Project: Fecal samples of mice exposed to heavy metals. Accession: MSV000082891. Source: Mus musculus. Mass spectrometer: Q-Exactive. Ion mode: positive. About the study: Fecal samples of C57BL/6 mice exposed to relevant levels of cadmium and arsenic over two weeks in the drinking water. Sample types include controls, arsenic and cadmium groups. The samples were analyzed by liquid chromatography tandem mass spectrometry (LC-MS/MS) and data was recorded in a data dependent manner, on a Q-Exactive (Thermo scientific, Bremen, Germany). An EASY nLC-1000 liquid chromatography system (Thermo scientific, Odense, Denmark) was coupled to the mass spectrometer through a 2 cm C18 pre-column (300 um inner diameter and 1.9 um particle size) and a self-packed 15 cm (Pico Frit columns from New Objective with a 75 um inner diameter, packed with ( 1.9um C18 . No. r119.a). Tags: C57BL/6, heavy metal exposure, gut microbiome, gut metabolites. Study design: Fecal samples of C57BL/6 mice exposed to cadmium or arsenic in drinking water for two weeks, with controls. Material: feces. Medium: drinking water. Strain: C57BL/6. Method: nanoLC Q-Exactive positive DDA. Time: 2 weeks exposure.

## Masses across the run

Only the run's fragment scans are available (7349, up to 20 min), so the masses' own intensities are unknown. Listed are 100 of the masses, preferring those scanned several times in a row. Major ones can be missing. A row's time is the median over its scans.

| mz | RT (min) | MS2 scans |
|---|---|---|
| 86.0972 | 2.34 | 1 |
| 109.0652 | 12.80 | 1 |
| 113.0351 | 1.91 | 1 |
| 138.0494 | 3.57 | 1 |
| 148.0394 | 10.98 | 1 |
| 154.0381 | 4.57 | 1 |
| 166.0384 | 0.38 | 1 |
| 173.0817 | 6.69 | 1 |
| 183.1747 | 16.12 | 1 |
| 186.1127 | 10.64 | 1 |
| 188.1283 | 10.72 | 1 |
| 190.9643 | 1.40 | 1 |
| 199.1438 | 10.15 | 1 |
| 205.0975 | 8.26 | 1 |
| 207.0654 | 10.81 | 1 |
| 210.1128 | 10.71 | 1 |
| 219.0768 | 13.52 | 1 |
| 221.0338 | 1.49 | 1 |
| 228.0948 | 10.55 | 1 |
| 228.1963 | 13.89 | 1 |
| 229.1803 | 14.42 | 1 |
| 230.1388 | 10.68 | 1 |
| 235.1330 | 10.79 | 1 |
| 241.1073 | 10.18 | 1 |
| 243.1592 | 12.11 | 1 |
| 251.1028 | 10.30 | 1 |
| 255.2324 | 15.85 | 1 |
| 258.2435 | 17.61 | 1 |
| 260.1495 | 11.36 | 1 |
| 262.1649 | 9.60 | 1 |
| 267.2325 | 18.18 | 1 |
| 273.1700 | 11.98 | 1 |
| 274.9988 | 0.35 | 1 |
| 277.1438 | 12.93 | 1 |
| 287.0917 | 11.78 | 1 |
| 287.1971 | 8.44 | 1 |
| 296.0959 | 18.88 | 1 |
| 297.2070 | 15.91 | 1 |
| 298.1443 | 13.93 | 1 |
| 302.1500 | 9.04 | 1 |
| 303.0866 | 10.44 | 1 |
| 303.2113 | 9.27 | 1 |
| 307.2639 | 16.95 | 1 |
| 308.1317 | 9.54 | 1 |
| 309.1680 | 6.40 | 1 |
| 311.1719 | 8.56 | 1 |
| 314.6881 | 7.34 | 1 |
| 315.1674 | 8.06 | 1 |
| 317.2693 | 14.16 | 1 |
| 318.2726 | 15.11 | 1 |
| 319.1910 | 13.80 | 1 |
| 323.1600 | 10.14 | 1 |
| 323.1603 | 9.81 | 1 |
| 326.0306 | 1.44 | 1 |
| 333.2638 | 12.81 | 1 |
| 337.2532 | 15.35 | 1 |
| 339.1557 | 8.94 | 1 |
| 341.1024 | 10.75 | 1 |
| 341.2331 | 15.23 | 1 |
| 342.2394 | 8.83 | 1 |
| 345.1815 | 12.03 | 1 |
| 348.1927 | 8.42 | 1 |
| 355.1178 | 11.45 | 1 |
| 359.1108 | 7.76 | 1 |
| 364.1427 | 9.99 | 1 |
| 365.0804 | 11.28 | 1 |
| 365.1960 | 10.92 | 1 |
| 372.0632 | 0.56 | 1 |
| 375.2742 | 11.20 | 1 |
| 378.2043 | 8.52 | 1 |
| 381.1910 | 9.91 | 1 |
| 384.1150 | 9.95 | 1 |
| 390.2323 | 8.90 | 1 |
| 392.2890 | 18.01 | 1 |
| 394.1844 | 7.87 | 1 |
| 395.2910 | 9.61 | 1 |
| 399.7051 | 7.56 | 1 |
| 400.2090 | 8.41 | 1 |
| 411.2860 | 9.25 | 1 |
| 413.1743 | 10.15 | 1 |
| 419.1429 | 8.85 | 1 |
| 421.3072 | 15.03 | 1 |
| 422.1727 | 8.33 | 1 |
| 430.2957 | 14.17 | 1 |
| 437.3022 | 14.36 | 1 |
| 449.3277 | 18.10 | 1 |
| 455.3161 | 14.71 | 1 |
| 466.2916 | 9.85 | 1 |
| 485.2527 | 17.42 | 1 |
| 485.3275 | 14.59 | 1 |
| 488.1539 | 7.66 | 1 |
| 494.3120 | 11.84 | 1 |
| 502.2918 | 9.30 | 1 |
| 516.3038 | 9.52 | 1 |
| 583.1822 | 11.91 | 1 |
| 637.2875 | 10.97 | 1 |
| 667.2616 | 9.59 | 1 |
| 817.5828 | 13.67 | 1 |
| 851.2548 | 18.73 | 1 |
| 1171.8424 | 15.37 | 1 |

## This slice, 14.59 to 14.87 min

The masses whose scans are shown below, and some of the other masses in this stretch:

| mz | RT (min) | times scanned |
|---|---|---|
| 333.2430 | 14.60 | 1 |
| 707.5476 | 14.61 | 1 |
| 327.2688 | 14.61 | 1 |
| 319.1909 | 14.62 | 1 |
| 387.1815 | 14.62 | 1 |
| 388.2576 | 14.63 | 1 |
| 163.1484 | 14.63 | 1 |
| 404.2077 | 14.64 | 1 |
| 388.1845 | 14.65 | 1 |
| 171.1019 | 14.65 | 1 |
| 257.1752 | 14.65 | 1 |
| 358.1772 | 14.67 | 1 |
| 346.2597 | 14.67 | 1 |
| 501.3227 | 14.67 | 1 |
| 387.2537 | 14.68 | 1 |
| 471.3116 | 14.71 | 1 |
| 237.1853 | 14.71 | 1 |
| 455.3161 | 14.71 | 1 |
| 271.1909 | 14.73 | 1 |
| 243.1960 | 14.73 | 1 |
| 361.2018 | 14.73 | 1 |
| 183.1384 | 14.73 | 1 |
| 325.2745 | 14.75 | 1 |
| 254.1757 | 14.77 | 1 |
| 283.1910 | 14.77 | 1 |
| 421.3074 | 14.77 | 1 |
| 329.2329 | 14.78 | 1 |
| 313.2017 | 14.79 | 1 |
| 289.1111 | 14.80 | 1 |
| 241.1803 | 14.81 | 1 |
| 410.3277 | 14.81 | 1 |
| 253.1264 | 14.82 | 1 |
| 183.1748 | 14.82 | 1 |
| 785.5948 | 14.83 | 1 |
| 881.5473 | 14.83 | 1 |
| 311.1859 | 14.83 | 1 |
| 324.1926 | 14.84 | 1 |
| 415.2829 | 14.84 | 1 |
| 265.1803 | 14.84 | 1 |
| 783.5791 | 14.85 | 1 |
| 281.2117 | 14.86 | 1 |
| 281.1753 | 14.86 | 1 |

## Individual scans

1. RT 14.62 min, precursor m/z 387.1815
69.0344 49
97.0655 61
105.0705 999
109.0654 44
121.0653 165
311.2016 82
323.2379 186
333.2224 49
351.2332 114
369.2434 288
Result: [M+H]+ of C22H26O6; a weak lead is Cc1ccc(C2OC3COC(c4ccc(C)cc4)OC3C(C(O)CO)O2)cc1 or something close to it.
Ranked candidates for C22H26O6 [M+H]+:
Cc1ccc(C2OC3COC(c4ccc(C)cc4)OC3C(C(O)CO)O2)cc1 0.38
Cc1ccc(C2OCC(C(O)C(O)C3COC(c4ccc(C)cc4)O3)O2)cc1 0.04
Cc1ccc(C2OCC(C3OC(c4ccc(C)cc4)OC3C(O)CO)O2)cc1 0.04
other 0.54
Fragment ions:
69.0344 C4H5O+
97.0655 C6H9O+
105.0705 C8H9+
109.0654 C7H9O+
121.0653 C8H9O+

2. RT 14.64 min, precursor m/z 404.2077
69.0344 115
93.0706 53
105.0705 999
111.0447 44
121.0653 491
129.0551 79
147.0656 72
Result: Elutes with scan 1, and the two masses fit one molecule, C22H26O6, as [M+H]+ there and [M+NH4]+ here. The ion is then C22H30NO6+.
Ranked candidates for C22H26O6 [M+NH4]+:
Cc1ccc(C2OC3COC(c4ccc(C)cc4)OC3C(C(O)CO)O2)cc1 0.47
Cc1ccc(C2OCC(C(O)C(O)C3COC(c4ccc(C)cc4)O3)O2)cc1 0.09
Cc1ccccc1C1OC2COC(c3ccccc3C)OC2C(C(O)CO)O1 0.04
Cc1ccc(C2OCC(C3OC(c4ccc(C)cc4)OC3C(O)CO)O2)cc1 0.03
other 0.37
Fragment ions:
69.0344 C4H5O+
93.0706 C7H9+
105.0705 C8H9+
111.0447 C6H7O2+
121.0653 C8H9O+
129.0551 C6H9O3+
147.0656 C6H11O4+

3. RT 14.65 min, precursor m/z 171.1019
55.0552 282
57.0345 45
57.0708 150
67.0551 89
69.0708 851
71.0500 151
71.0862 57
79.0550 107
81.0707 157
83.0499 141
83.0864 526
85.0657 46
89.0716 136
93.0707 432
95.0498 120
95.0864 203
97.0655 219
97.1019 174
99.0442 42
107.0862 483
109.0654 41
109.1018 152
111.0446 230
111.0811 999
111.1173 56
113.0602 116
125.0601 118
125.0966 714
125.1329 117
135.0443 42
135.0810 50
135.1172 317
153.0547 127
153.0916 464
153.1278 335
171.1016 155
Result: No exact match. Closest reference: 6-[(2Z)-pent-2-en-1-yl]oxan-2-one, CCC=CCC1CCCC(=O)O1 ([M+H]+ 169.1223), shifted by +1.9793 (+O -CH2). Formula C9H14O3, [M+H]+. The scaffold is a hypothesis.
Fragment ions:
55.0552 C4H7+ (loss of C5H8O3)
57.0345 C3H5O+ (loss of C6H10O2)
67.0551 C5H7+ (loss of C4H8O3)
69.0708 C5H9+ (loss of C4H6O3)
71.0500 C4H7O+ (loss of C5H8O2)
79.0550 C6H7+ (loss of C3H8O3)
81.0707 C6H9+ (loss of C3H6O3)
83.0499 C5H7O+ (loss of C4H8O2)
83.0864 C6H11+ (loss of C3H4O3)
85.0657 C5H9O+ (loss of C4H6O2)
93.0707 C7H9+ (loss of C2H6O3)
95.0498 C6H7O+ (loss of C3H8O2)
95.0864 C7H11+ (loss of C2H4O3)
97.0655 C6H9O+ (loss of C3H6O2)
97.1019 C7H13+ (loss of C2H2O3)
99.0442 C5H7O2+ (loss of C4H8O)
107.0862 C8H11+ (loss of CH2O2 + H2O)
109.0654 C7H9O+ (loss of C2H6O2)
109.1018 C8H13+ (loss of CH2O3)
111.0446 C6H7O2+ (loss of C3H8O)
111.0811 C7H11O+ (loss of C2H4O2)
113.0602 C6H9O2+ (loss of C3H6O)
125.0601 C7H9O2+ (loss of C2H6O)
125.0966 C8H13O+ (loss of CH2O2)
135.0810 C9H11O+ (loss of 2 H2O)
153.0916 C9H13O2+ (loss of H2O)
171.1016 C9H15O3+ precursor

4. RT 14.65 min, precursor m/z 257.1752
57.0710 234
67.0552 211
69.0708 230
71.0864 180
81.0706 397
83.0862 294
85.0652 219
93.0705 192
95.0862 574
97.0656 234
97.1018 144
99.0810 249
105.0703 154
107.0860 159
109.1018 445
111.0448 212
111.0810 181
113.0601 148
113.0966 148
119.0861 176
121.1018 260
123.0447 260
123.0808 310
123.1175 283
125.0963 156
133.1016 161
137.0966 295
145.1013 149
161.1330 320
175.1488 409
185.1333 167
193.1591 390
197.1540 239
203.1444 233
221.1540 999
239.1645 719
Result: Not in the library, but it fragments like Acaranoic acid (CCCCCCCCCCC1CC(C(=O)O)C(C)C(=O)O1) offset by -42.0470 = -C3H6. Likely C14H24O4, observed as [M+H]+. The link is tentative.
Fragment ions:
57.0710 C4H9+
67.0552 C5H7+ (loss of C9H18O4)
69.0708 C5H9+ (loss of C9H16O4)
71.0864 C5H11+ (loss of C9H14O4)
81.0706 C6H9+ (loss of C8H16O4)
83.0862 C6H11+ (loss of C8H14O4)
93.0705 C7H9+ (loss of C7H16O4)
95.0862 C7H11+ (loss of C7H14O4)
97.1018 C7H13+ (loss of C7H12O4)
105.0703 C8H9+
107.0860 C8H11+ (loss of C6H14O4)
109.1018 C8H13+ (loss of C6H12O4)
119.0861 C9H11+
121.1018 C9H13+ (loss of C5H12O4)
123.0447 C7H7O2+
123.0808 C8H11O+ (loss of C6H14O3)
123.1175 C9H15+ (loss of C5H10O4)
125.0963 C8H13O+ (loss of C6H12O3)
133.1016 C10H13+
137.0966 C9H13O+ (loss of C5H12O3)
161.1330 C12H17+
175.1488 C13H19+
193.1591 C13H21O+ (loss of CH2O2 + H2O)
203.1444 C14H19O+ (loss of 3 H2O)
221.1540 C14H21O2+ (loss of 2 H2O)
239.1645 C14H23O3+ (loss of H2O)

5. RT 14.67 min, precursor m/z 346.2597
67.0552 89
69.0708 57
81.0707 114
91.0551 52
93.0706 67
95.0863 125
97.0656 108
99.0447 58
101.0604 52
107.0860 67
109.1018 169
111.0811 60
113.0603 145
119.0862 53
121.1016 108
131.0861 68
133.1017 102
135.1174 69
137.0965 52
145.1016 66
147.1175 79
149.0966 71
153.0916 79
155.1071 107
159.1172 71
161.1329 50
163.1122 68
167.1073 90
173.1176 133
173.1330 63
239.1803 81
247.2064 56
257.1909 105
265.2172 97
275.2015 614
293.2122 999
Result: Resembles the [M+NH4]+ spectrum of alprostadil (CCCCCC(O)C=CC1C(O)CC(=O)C1CCCCCCC(=O)O, m/z 372.2744); the precursor differs by -C2H2. Likely C18H32O5, observed as [M+NH4]+. The formula is firmer than the structure.
Fragment ions:
67.0552 C5H7+
69.0708 C5H9+
81.0707 C6H9+
91.0551 C7H7+
93.0706 C7H9+
95.0863 C7H11+
107.0860 C8H11+
109.1018 C8H13+
111.0811 C7H11O+
119.0862 C9H11+
121.1016 C9H13+
131.0861 C10H11+
133.1017 C10H13+
135.1174 C10H15+
145.1016 C11H13+
147.1175 C11H15+
159.1172 C12H15+
163.1122 C11H15O+
173.1330 C13H17+
247.2064 C17H27O+
257.1909 C18H25O+
265.2172 C17H29O2+
275.2015 C18H27O2+
293.2122 C18H29O3+ (loss of 2 H2O + NH3)

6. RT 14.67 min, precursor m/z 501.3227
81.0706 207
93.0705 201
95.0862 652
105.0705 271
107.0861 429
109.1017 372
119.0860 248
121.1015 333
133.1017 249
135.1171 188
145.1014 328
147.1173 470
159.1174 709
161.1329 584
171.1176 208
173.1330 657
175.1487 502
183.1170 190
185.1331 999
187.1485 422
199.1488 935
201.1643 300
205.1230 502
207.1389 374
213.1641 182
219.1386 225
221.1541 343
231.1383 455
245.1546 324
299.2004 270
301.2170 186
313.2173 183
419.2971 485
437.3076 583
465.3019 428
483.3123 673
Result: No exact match. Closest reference: ilexgeninA, CC1CCC2(C(=O)O)CCC3(C)C(=CCC4C5(C)CCC(O)C(C)(C(=O)O)C5CCC43C)C2C1(C)O ([M+H]+ 503.3367), shifted by -2.0157 (-H2). Ion C30H45O6+, neutral C30H44O6. The scaffold is a hypothesis.
Fragment ions:
81.0706 C6H9+
93.0705 C7H9+
95.0862 C7H11+
105.0705 C8H9+
107.0861 C8H11+
109.1017 C8H13+
119.0860 C9H11+
121.1015 C9H13+
133.1017 C10H13+
135.1171 C10H15+
145.1014 C11H13+
147.1173 C11H15+
159.1174 C12H15+
161.1329 C12H17+
171.1176 C13H15+
173.1330 C13H17+
175.1487 C13H19+
183.1170 C14H15+
185.1331 C14H17+
187.1485 C14H19+
199.1488 C15H19+
201.1643 C15H21+
213.1641 C16H21+
219.1386 C14H19O2+
221.1541 C14H21O2+
245.1546 C16H21O2+
419.2971 C29H39O2+
437.3076 C29H41O3+ (loss of CH2O2 + H2O)
465.3019 C30H41O4+ (loss of 2 H2O)
483.3123 C30H43O5+ (loss of H2O)

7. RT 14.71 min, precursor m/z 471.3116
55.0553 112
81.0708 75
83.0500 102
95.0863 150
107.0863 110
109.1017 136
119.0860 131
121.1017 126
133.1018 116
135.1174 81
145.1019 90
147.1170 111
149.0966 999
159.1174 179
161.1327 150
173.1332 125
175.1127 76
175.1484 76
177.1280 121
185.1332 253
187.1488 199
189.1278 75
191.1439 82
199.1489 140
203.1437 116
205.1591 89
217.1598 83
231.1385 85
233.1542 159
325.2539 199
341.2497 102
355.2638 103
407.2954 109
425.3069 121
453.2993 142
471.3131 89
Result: Ion formula C29H43O5+; adduct and structure open.
Fragment ions:
55.0553 C4H7+
81.0708 C6H9+
83.0500 C5H7O+
95.0863 C7H11+
107.0863 C8H11+
109.1017 C8H13+
119.0860 C9H11+
121.1017 C9H13+
133.1018 C10H13+
135.1174 C10H15+
145.1019 C11H13+
147.1170 C11H15+
149.0966 C10H13O+
159.1174 C12H15+
161.1327 C12H17+
173.1332 C13H17+
175.1127 C12H15O+
175.1484 C13H19+
177.1280 C12H17O+
185.1332 C14H17+
187.1488 C14H19+
189.1278 C13H17O+
191.1439 C13H19O+
199.1489 C15H19+
203.1437 C14H19O+
205.1591 C14H21O+
217.1598 C15H21O+
231.1385 C15H19O2+
233.1542 C15H21O2+
325.2539 C23H33O+ (loss of C6H10O4)
341.2497 C23H33O2+ (loss of C6H10O3)
355.2638 C24H35O2+ (loss of C5H8O3)
407.2954 C28H39O2+ (loss of CH2O2 + H2O)
425.3069 C28H41O3+ (loss of CH2O2)
471.3131 C29H43O5+ precursor

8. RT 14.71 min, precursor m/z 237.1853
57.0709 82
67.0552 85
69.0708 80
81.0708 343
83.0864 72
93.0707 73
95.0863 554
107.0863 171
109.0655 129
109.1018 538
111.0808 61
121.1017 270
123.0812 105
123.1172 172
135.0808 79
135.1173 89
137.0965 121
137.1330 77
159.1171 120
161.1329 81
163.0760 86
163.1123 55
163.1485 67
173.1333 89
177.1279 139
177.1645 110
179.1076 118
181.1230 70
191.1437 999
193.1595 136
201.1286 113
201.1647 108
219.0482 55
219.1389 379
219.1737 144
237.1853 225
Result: Ion formula C15H25O2+; adduct and structure open.
Fragment ions:
57.0709 C4H9+ (loss of C11H16O2)
67.0552 C5H7+ (loss of C10H18O2)
69.0708 C5H9+ (loss of C10H16O2)
81.0708 C6H9+ (loss of C9H16O2)
83.0864 C6H11+ (loss of C9H14O2)
93.0707 C7H9+ (loss of C8H16O2)
95.0863 C7H11+ (loss of C8H14O2)
107.0863 C8H11+ (loss of C7H14O2)
109.0655 C7H9O+ (loss of C8H16O)
109.1018 C8H13+ (loss of C7H12O2)
111.0808 C7H11O+ (loss of C8H14O)
121.1017 C9H13+ (loss of C6H12O2)
123.0812 C8H11O+ (loss of C7H14O)
123.1172 C9H15+ (loss of C6H10O2)
135.0808 C9H11O+ (loss of C6H14O)
135.1173 C10H15+ (loss of C5H10O2)
137.0965 C9H13O+ (loss of C6H12O)
137.1330 C10H17+ (loss of C5H8O2)
159.1171 C12H15+
161.1329 C12H17+ (loss of C3H8O2)
163.1123 C11H15O+ (loss of C4H10O)
163.1485 C12H19+ (loss of C3H6O2)
173.1333 C13H17+
177.1279 C12H17O+ (loss of C3H8O)
177.1645 C13H21+ (loss of C2H4O2)
179.1076 C11H15O2+ (loss of C4H10)
181.1230 C11H17O2+ (loss of C4H8)
191.1437 C13H19O+ (loss of C2H6O)
193.1595 C13H21O+ (loss of C2H4O)
201.1647 C15H21+ (loss of 2 H2O)
237.1853 C15H25O2+ precursor

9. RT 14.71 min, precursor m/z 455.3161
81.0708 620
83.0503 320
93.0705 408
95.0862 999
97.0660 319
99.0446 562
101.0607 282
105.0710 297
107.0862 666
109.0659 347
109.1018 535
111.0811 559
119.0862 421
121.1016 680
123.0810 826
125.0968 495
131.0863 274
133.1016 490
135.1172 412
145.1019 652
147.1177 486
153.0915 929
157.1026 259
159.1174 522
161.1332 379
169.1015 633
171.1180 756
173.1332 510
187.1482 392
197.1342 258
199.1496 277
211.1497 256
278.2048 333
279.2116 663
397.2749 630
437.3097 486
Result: Ion formula C29H43O4+; adduct and structure open.
Fragment ions:
81.0708 C6H9+
83.0503 C5H7O+
93.0705 C7H9+
95.0862 C7H11+
97.0660 C6H9O+
99.0446 C5H7O2+
101.0607 C5H9O2+
105.0710 C8H9+
107.0862 C8H11+
109.0659 C7H9O+
109.1018 C8H13+
111.0811 C7H11O+
119.0862 C9H11+
121.1016 C9H13+
123.0810 C8H11O+
125.0968 C8H13O+
131.0863 C10H11+
133.1016 C10H13+
135.1172 C10H15+
145.1019 C11H13+
147.1177 C11H15+
153.0915 C9H13O2+
157.1026 C12H13+
159.1174 C12H15+
161.1332 C12H17+
169.1015 C13H13+
171.1180 C13H15+
173.1332 C13H17+
187.1482 C14H19+
197.1342 C15H17+
199.1496 C15H19+
211.1497 C16H19+
278.2048 C21H26+•
279.2116 C21H27+ (loss of C8H16O4)
397.2749 C26H37O3+ (loss of C3H6O)

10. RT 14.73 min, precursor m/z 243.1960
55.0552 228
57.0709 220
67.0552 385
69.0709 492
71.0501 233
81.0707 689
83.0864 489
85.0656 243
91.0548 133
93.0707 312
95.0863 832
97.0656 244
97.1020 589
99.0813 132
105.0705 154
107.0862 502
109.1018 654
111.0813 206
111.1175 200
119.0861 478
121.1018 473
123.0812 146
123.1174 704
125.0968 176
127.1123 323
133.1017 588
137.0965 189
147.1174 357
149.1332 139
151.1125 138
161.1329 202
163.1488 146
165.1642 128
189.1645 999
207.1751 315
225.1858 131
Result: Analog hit: 16-hydroxypalmitic acid | O=C(O)CCCCCCCCCCCCCCCO | [M+H]+ | delta -30.0470 | -C2H6. So [M+H]+ of C14H26O3. The link is tentative.
Fragment ions:
55.0552 C4H7+ (loss of C10H20O3)
57.0709 C4H9+ (loss of C10H18O3)
67.0552 C5H7+ (loss of C9H20O3)
69.0709 C5H9+ (loss of C9H18O3)
81.0707 C6H9+ (loss of C8H18O3)
83.0864 C6H11+ (loss of C8H16O3)
85.0656 C5H9O+ (loss of C9H18O2)
91.0548 C7H7+
93.0707 C7H9+
95.0863 C7H11+ (loss of C7H16O3)
97.0656 C6H9O+ (loss of C8H18O2)
97.1020 C7H13+ (loss of C7H14O3)
99.0813 C6H11O+ (loss of C8H16O2)
105.0705 C8H9+
107.0862 C8H11+
109.1018 C8H13+ (loss of C6H14O3)
111.0813 C7H11O+ (loss of C7H16O2)
111.1175 C8H15+ (loss of C6H12O3)
119.0861 C9H11+
121.1018 C9H13+
123.0812 C8H11O+
123.1174 C9H15+ (loss of C5H12O3)
125.0968 C8H13O+ (loss of C6H14O2)
133.1017 C10H13+
147.1174 C11H15+
149.1332 C11H17+
163.1488 C12H19+
165.1642 C12H21+ (loss of C2H6O3)
189.1645 C14H21+ (loss of 3 H2O)
207.1751 C14H23O+ (loss of 2 H2O)
225.1858 C14H25O2+ (loss of H2O)

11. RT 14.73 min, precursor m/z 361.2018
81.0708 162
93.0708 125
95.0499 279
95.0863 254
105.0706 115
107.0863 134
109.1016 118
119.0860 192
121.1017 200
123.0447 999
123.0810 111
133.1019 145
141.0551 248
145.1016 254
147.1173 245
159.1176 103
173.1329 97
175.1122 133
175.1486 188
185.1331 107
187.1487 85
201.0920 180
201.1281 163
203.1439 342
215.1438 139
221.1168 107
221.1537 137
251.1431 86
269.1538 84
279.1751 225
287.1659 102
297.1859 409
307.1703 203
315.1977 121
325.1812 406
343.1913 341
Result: Ion formula C21H29O5+; adduct and structure open.
Fragment ions:
81.0708 C6H9+
93.0708 C7H9+
95.0499 C6H7O+
95.0863 C7H11+
105.0706 C8H9+
107.0863 C8H11+
109.1016 C8H13+
119.0860 C9H11+
121.1017 C9H13+
123.0447 C7H7O2+
123.0810 C8H11O+
133.1019 C10H13+
141.0551 C7H9O3+
145.1016 C11H13+
147.1173 C11H15+
159.1176 C12H15+
173.1329 C13H17+ (loss of C8H12O5)
175.1122 C12H15O+ (loss of C9H14O4)
175.1486 C13H19+ (loss of C8H10O5)
185.1331 C14H17+ (loss of C7H12O5)
187.1487 C14H19+ (loss of C7H10O5)
201.0920 C13H13O2+ (loss of C8H16O3)
201.1281 C14H17O+ (loss of C7H12O4)
203.1439 C14H19O+ (loss of C7H10O4)
215.1438 C15H19O+ (loss of C6H10O4)
221.1537 C14H21O2+ (loss of C7H8O3)
251.1431 C18H19O+
269.1538 C18H21O2+ (loss of C3H8O3)
279.1751 C20H23O+
287.1659 C18H23O3+ (loss of C3H6O2)
297.1859 C20H25O2+ (loss of CH2O2 + H2O)
307.1703 C21H23O2+ (loss of 3 H2O)
315.1977 C20H27O3+ (loss of CH2O2)
325.1812 C21H25O3+ (loss of 2 H2O)
343.1913 C21H27O4+ (loss of H2O)

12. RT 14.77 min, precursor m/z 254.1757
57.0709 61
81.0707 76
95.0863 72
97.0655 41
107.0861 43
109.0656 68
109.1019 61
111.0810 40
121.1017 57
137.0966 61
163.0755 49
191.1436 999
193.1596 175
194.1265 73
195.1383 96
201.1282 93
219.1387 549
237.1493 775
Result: C14H24NO3+; most likely C14H20O3 as [M+NH4]+. No structure assigned.
Fragment ions:
57.0709 C4H9+ (loss of C10H15NO3)
81.0707 C6H9+ (loss of C8H15NO3)
95.0863 C7H11+ (loss of C7H13NO3)
97.0655 C6H9O+ (loss of C8H15NO2)
107.0861 C8H11+ (loss of C6H13NO3)
109.0656 C7H9O+ (loss of C7H15NO2)
109.1019 C8H13+ (loss of C6H11NO3)
111.0810 C7H11O+ (loss of C7H13NO2)
121.1017 C9H13+ (loss of C5H11NO3)
137.0966 C9H13O+ (loss of C5H11NO2)
191.1436 C13H19O+ (loss of CH5NO2)
193.1596 C13H21O+ (loss of CH3NO2)
195.1383 C12H19O2+ (loss of C2H5NO)
201.1282 C14H17O+ (loss of 2 H2O + NH3)
219.1387 C14H19O2+ (loss of H2O + NH3)
237.1493 C14H21O3+ (loss of NH3)

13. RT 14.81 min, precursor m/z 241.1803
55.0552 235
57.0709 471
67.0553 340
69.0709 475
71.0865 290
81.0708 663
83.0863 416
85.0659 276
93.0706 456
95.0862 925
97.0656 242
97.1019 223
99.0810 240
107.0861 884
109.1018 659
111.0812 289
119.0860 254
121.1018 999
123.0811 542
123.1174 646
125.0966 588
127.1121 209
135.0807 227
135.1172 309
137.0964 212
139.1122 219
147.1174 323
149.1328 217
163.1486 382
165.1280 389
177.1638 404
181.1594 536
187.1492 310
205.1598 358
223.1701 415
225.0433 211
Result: Ion formula C14H25O3+; adduct and structure open.
Fragment ions:
55.0552 C4H7+ (loss of C10H18O3)
57.0709 C4H9+ (loss of C10H16O3)
67.0553 C5H7+ (loss of C9H18O3)
69.0709 C5H9+ (loss of C9H16O3)
71.0865 C5H11+ (loss of C9H14O3)
81.0708 C6H9+ (loss of C8H16O3)
83.0863 C6H11+ (loss of C8H14O3)
85.0659 C5H9O+ (loss of C9H16O2)
93.0706 C7H9+ (loss of C7H16O3)
95.0862 C7H11+ (loss of C7H14O3)
97.0656 C6H9O+ (loss of C8H16O2)
97.1019 C7H13+ (loss of C7H12O3)
99.0810 C6H11O+ (loss of C8H14O2)
107.0861 C8H11+ (loss of C6H14O3)
109.1018 C8H13+ (loss of C6H12O3)
111.0812 C7H11O+ (loss of C7H14O2)
119.0860 C9H11+
121.1018 C9H13+ (loss of C5H12O3)
123.0811 C8H11O+ (loss of C6H14O2)
123.1174 C9H15+ (loss of C5H10O3)
125.0966 C8H13O+ (loss of C6H12O2)
127.1121 C8H15O+ (loss of C6H10O2)
135.1172 C10H15+ (loss of C4H10O3)
137.0964 C9H13O+ (loss of C5H12O2)
139.1122 C9H15O+ (loss of C5H10O2)
147.1174 C11H15+
149.1328 C11H17+ (loss of C3H8O3)
163.1486 C12H19+ (loss of C2H6O3)
165.1280 C11H17O+ (loss of C3H8O2)
177.1638 C13H21+ (loss of CH2O2 + H2O)
181.1594 C12H21O+ (loss of C2H4O2)
187.1492 C14H19+ (loss of 3 H2O)
205.1598 C14H21O+ (loss of 2 H2O)
223.1701 C14H23O2+ (loss of H2O)

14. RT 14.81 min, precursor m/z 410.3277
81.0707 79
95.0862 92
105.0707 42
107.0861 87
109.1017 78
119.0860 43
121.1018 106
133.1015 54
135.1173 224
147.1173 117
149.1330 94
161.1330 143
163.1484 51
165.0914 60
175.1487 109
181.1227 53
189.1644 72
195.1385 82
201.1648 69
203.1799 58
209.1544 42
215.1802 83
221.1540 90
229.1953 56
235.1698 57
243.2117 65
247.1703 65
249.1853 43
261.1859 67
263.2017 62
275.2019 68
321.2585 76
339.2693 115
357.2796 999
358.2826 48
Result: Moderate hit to Deoxycholic acid, CC(CCC(=O)O)C1CCC2C3CCC4CC(O)CCC4(C)C3CC(O)C12C; C24H40O4 as [M+NH4]+. The formula is firmer than the structure. Ambiguous: ChenoDeoxyCholic acid (CC(CCC(=O)O)C1CCC2C3C(O)CC4CC(O)CCC4(C)C3CCC12C) fits too.
Fragment ions:
81.0707 C6H9+
95.0862 C7H11+
105.0707 C8H9+
107.0861 C8H11+
109.1017 C8H13+
119.0860 C9H11+
121.1018 C9H13+
133.1015 C10H13+
135.1173 C10H15+
147.1173 C11H15+
149.1330 C11H17+
161.1330 C12H17+
163.1484 C12H19+
175.1487 C13H19+
181.1227 C11H17O2+
189.1644 C14H21+
195.1385 C12H19O2+
201.1648 C15H21+
215.1802 C16H23+
221.1540 C14H21O2+ (loss of C10H23NO2)
321.2585 C24H33+
339.2693 C24H35O+
357.2796 C24H37O2+ (loss of 2 H2O + NH3)

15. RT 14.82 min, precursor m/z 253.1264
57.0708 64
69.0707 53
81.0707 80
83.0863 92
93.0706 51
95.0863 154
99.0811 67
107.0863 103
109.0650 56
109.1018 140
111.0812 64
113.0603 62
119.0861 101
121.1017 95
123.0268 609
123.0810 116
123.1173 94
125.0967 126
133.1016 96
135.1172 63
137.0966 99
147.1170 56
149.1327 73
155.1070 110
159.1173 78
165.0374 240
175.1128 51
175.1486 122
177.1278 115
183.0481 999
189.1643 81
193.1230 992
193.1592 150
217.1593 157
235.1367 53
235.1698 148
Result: Tentative composition C14H21O2S+.
Fragment ions:
57.0708 C4H9+ (loss of C10H12O2S)
69.0707 C5H9+ (loss of C9H12O2S)
81.0707 C6H9+ (loss of C8H12O2S)
83.0863 C6H11+ (loss of C8H10O2S)
93.0706 C7H9+ (loss of C7H12O2S)
95.0863 C7H11+ (loss of C7H10O2S)
99.0811 C6H11O+ (loss of C8H10OS)
107.0863 C8H11+ (loss of C6H10O2S)
109.0650 C7H9O+ (loss of C7H12OS)
109.1018 C8H13+ (loss of C6H8O2S)
111.0812 C7H11O+ (loss of C7H10OS)
113.0603 C6H9O2+ (loss of C8H12S)
119.0861 C9H11+ (loss of C5H10O2S)
121.1017 C9H13+ (loss of C5H8O2S)
123.0268 C7H7S+ (loss of C7H14O2)
123.0810 C8H11O+ (loss of C6H10OS)
123.1173 C9H15+ (loss of C5H6O2S)
125.0967 C8H13O+ (loss of C6H8OS)
133.1016 C10H13+ (loss of C4H8O2S)
135.1172 C10H15+ (loss of C4H6O2S)
137.0966 C9H13O+ (loss of C5H8OS)
147.1170 C11H15+ (loss of C3H6O2S)
149.1327 C11H17+ (loss of C3H4O2S)
155.1070 C9H15O2+ (loss of C5H6S)
159.1173 C12H15+ (loss of C2H6O2S)
165.0374 C9H9OS+ (loss of C5H12O)
175.1128 C12H15O+ (loss of C2H6OS)
175.1486 C13H19+ (loss of CH2O2S)
177.1278 C12H17O+ (loss of C2H4OS)
183.0481 C9H11O2S+ (loss of C5H10)
189.1643 C14H21+ (loss of O2S)
193.1230 C12H17O2+ (loss of C2H4S)
193.1592 C13H21O+ (loss of COS)

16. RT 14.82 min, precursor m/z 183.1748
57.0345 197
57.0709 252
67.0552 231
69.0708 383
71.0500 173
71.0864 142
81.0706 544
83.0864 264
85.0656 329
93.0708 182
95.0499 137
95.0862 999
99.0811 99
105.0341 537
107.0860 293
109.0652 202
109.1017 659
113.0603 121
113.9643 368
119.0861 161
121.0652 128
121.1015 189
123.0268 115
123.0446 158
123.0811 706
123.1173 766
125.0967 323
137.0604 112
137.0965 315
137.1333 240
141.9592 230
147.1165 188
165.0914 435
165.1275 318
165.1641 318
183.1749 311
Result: C12H23O+; most likely C12H22O as [M+H]+. No structure assigned.
Fragment ions:
57.0345 C3H5O+ (loss of C9H18)
57.0709 C4H9+ (loss of C8H14O)
67.0552 C5H7+ (loss of C7H16O)
69.0708 C5H9+ (loss of C7H14O)
71.0500 C4H7O+ (loss of C8H16)
71.0864 C5H11+ (loss of C7H12O)
81.0706 C6H9+ (loss of C6H14O)
83.0864 C6H11+ (loss of C6H12O)
85.0656 C5H9O+ (loss of C7H14)
93.0708 C7H9+
95.0862 C7H11+ (loss of C5H12O)
99.0811 C6H11O+ (loss of C6H12)
109.1017 C8H13+ (loss of C4H10O)
121.1015 C9H13+
123.1173 C9H15+ (loss of C3H8O)
125.0967 C8H13O+ (loss of C4H10)
137.1333 C10H17+ (loss of C2H6O)
165.1641 C12H21+ (loss of H2O)
183.1749 C12H23O+ precursor

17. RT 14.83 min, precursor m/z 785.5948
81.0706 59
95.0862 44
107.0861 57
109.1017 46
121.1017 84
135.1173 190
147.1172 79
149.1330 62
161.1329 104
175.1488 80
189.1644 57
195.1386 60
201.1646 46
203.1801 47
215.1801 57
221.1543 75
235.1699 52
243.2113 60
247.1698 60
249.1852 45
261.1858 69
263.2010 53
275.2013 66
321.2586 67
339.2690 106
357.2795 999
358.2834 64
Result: Appears at about the same time as scan 14, and together they fit one molecule, C24H40O4, as [M+NH4]+ there and [2M+H]+ here. That would make the ion C48H81O8+.
Fragment ions:
81.0706 C6H9+
95.0862 C7H11+
107.0861 C8H11+
109.1017 C8H13+
121.1017 C9H13+
135.1173 C10H15+
147.1172 C11H15+
149.1330 C11H17+
161.1329 C12H17+
175.1488 C13H19+
189.1644 C14H21+
195.1386 C12H19O2+
201.1646 C15H21+
203.1801 C15H23+
215.1801 C16H23+
221.1543 C14H21O2+
235.1699 C15H23O2+
243.2113 C18H27+
247.1698 C16H23O2+
249.1852 C16H25O2+
261.1858 C17H25O2+
263.2010 C17H27O2+
275.2013 C18H27O2+
321.2586 C24H33+
339.2690 C24H35O+
357.2795 C24H37O2+

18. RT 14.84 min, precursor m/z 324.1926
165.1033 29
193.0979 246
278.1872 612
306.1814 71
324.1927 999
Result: C16H26N3O4+; most likely C16H25N3O4 as [M+H]+. No structure assigned. Likely class: Carboxylic acids and derivatives.
Fragment ions:
165.1033 C9H13N2O+ (loss of C7H13NO3)
193.0979 C10H13N2O2+ (loss of C6H13NO2)
278.1872 C15H24N3O2+ (loss of CH2O2)
306.1814 C16H24N3O3+ (loss of H2O)
324.1927 C16H26N3O4+ precursor

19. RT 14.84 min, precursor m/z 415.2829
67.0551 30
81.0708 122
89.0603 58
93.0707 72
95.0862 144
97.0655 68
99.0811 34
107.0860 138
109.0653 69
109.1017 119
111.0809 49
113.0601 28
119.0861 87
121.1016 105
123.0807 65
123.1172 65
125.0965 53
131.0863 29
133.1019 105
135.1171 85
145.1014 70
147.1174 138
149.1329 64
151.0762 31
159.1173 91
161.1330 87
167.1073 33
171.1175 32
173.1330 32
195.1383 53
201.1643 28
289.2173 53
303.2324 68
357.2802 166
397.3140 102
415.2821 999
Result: Comes out with scan 14, and the two masses fit one molecule, C24H40O4, as [M+NH4]+ there and [M+Na]+ here. Likely Deoxycholic acid, CC(CCC(=O)O)C1CCC2C3CCC4CC(O)CCC4(C)C3CC(O)C12C or a close isomer (C24H40O4, [M+Na]+).
Ranked candidates for C24H40O4 [M+Na]+:
Deoxycholic acid, CC(CCC(=O)O)C1CCC2C3CCC4CC(O)CCC4(C)C3CC(O)C12C 0.05
1beta,3alpha-Dihydroxy-5beta-cholan-24-oic Acid, CC(CCC(=O)O)C1CCC2C3CCC4CC(O)CC(O)C4(C)C3CCC12C 0.05
CC(CCC(=O)O)C1CCC2C3CCC4CC(O)CCC4(C)C3C(O)CC12C 0.05
COC(=O)CC(C)C1CCC2C3C(O)CC4CC(O)CCC4(C)C3CCC12C 0.05
CC(CCC(=O)O)C1CCC2C3C(CCC12C)C1(C)CCCCC1CC3(O)O 0.05
other 0.75
Fragment ions:
67.0551 C5H7+
81.0708 C6H9+
93.0707 C7H9+
95.0862 C7H11+
97.0655 C6H9O+
99.0811 C6H11O+
107.0860 C8H11+
109.0653 C7H9O+
109.1017 C8H13+
111.0809 C7H11O+
113.0601 C6H9O2+
119.0861 C9H11+
121.1016 C9H13+
123.0807 C8H11O+
123.1172 C9H15+
125.0965 C8H13O+
131.0863 C10H11+
133.1019 C10H13+
135.1171 C10H15+
145.1014 C11H13+
147.1174 C11H15+
149.1329 C11H17+
151.0762 C9H11O2+
159.1173 C12H15+
161.1330 C12H17+
167.1073 C10H15O2+
171.1175 C13H15+
173.1330 C13H17+
195.1383 C12H19O2+
201.1643 C15H21+
289.2173 C19H29O2+ (loss of C5H11NaO2)
357.2802 C24H37O2+
415.2821 C24H40NaO4+ precursor

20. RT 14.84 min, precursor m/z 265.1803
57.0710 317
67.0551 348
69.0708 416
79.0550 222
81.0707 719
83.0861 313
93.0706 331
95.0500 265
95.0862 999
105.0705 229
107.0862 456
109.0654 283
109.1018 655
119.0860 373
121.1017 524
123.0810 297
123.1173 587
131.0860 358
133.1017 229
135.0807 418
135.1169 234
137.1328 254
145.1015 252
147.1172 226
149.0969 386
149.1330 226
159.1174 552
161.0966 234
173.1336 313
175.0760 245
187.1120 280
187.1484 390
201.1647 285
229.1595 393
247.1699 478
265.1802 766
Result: Ion formula C16H25O3+; adduct and structure open.
Ranked candidates for C16H24O3 [M+H]+:
4-epi-brefeldin C, CC1CCCC=CC2CCCC2C(O)C=CC(=O)O1 0.07
COC1OC(=O)C2=CCC3C(C)(C)CCCC3(C)C21 0.06
other 0.87
Fragment ions:
57.0710 C4H9+
67.0551 C5H7+ (loss of C11H18O3)
69.0708 C5H9+ (loss of C11H16O3)
79.0550 C6H7+ (loss of C10H18O3)
81.0707 C6H9+ (loss of C10H16O3)
83.0861 C6H11+ (loss of C10H14O3)
93.0706 C7H9+ (loss of C9H16O3)
95.0500 C6H7O+ (loss of C10H18O2)
95.0862 C7H11+ (loss of C9H14O3)
105.0705 C8H9+ (loss of C8H16O3)
107.0862 C8H11+ (loss of C8H14O3)
109.0654 C7H9O+ (loss of C9H16O2)
109.1018 C8H13+ (loss of C8H12O3)
119.0860 C9H11+ (loss of C7H14O3)
121.1017 C9H13+ (loss of C7H12O3)
123.0810 C8H11O+ (loss of C8H14O2)
123.1173 C9H15+ (loss of C7H10O3)
131.0860 C10H11+ (loss of C6H14O3)
133.1017 C10H13+ (loss of C6H12O3)
135.0807 C9H11O+ (loss of C7H14O2)
135.1169 C10H15+ (loss of C6H10O3)
137.1328 C10H17+ (loss of C6H8O3)
145.1015 C11H13+ (loss of C5H12O3)
147.1172 C11H15+ (loss of C5H10O3)
149.0969 C10H13O+ (loss of C6H12O2)
149.1330 C11H17+ (loss of C5H8O3)
159.1174 C12H15+ (loss of C4H10O3)
161.0966 C11H13O+ (loss of C5H12O2)
173.1336 C13H17+ (loss of C3H8O3)
187.1120 C13H15O+
187.1484 C14H19+ (loss of C2H6O3)
201.1647 C15H21+ (loss of CH2O2 + H2O)
229.1595 C16H21O+ (loss of 2 H2O)
247.1699 C16H23O2+ (loss of H2O)
265.1802 C16H25O3+ precursor

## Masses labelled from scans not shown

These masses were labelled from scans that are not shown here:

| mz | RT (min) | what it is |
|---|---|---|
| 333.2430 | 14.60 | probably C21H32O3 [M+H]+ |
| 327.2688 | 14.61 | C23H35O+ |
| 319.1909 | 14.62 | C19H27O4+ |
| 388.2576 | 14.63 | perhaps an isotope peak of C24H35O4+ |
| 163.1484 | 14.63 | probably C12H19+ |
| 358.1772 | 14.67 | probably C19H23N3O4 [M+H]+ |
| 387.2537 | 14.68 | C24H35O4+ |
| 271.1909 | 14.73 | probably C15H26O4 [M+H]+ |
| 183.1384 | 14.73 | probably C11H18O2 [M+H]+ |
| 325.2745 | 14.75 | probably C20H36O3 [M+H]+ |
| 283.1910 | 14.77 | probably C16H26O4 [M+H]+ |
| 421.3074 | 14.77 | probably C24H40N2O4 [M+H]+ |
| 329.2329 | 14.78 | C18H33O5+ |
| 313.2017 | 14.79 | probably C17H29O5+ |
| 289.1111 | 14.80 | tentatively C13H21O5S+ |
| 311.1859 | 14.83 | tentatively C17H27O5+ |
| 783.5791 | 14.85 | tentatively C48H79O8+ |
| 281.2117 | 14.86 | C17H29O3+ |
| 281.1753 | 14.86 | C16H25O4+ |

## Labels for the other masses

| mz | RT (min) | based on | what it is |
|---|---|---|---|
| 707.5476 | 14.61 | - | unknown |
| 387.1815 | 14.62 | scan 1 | tentatively Cc1ccc(C2OC3COC(c4ccc(C)cc4)OC3C(C(O)CO)O2)cc1 or an isomer, C22H26O6 [M+H]+ |
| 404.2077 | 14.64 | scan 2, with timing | probably [M+NH4]+ of the molecule that gives 387.1815 (C22H26O6) |
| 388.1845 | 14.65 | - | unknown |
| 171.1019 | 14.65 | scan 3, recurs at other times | probably C9H14O3 [M+H]+ (perhaps background, or a peak's tail) |
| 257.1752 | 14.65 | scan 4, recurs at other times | probably C14H24O4 [M+H]+ (perhaps background, or a peak's tail) |
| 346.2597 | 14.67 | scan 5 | probably C18H32O5 [M+NH4]+ |
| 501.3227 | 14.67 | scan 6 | probably C30H44O6 [M+H]+ |
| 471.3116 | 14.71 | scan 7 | C29H43O5+ |
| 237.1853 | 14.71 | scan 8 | C15H25O2+ |
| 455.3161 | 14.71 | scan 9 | C29H43O4+ |
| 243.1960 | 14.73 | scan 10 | probably C14H26O3 [M+H]+ |
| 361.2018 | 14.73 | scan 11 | C21H29O5+ |
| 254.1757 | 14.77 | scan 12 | probably C14H20O3 [M+NH4]+ |
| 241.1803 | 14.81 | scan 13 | C14H25O3+ |
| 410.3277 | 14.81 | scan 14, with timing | probably [M+NH4]+ of the molecule that gives 415.2829 (likely Deoxycholic acid or an isomer) |
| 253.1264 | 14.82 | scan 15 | tentatively C14H21O2S+ |
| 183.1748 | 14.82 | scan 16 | probably C12H22O [M+H]+ |
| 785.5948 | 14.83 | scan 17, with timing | probably [2M+H]+ of the molecule that gives 415.2829 (likely Deoxycholic acid or an isomer) |
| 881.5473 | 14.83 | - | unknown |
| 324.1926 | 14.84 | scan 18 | probably C16H25N3O4 [M+H]+ |
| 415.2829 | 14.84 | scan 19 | likely Deoxycholic acid or an isomer, C24H40O4 [M+Na]+ |
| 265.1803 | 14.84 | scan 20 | C16H25O3+ |

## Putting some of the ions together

- At 14.62 min, 2 masses probably come from one molecule, tentatively Cc1ccc(C2OC3COC(c4ccc(C)cc4)OC3C(C(O)CO)O2)cc1 or an isomer (C22H26O6): 387.1815 [M+H]+ and 404.2077 [M+NH4]+.
- At 14.84 min, 3 masses probably come from one molecule, likely Deoxycholic acid or an isomer (C24H40O4): 415.2829 [M+Na]+, 410.3277 [M+NH4]+ and 785.5948 [2M+H]+.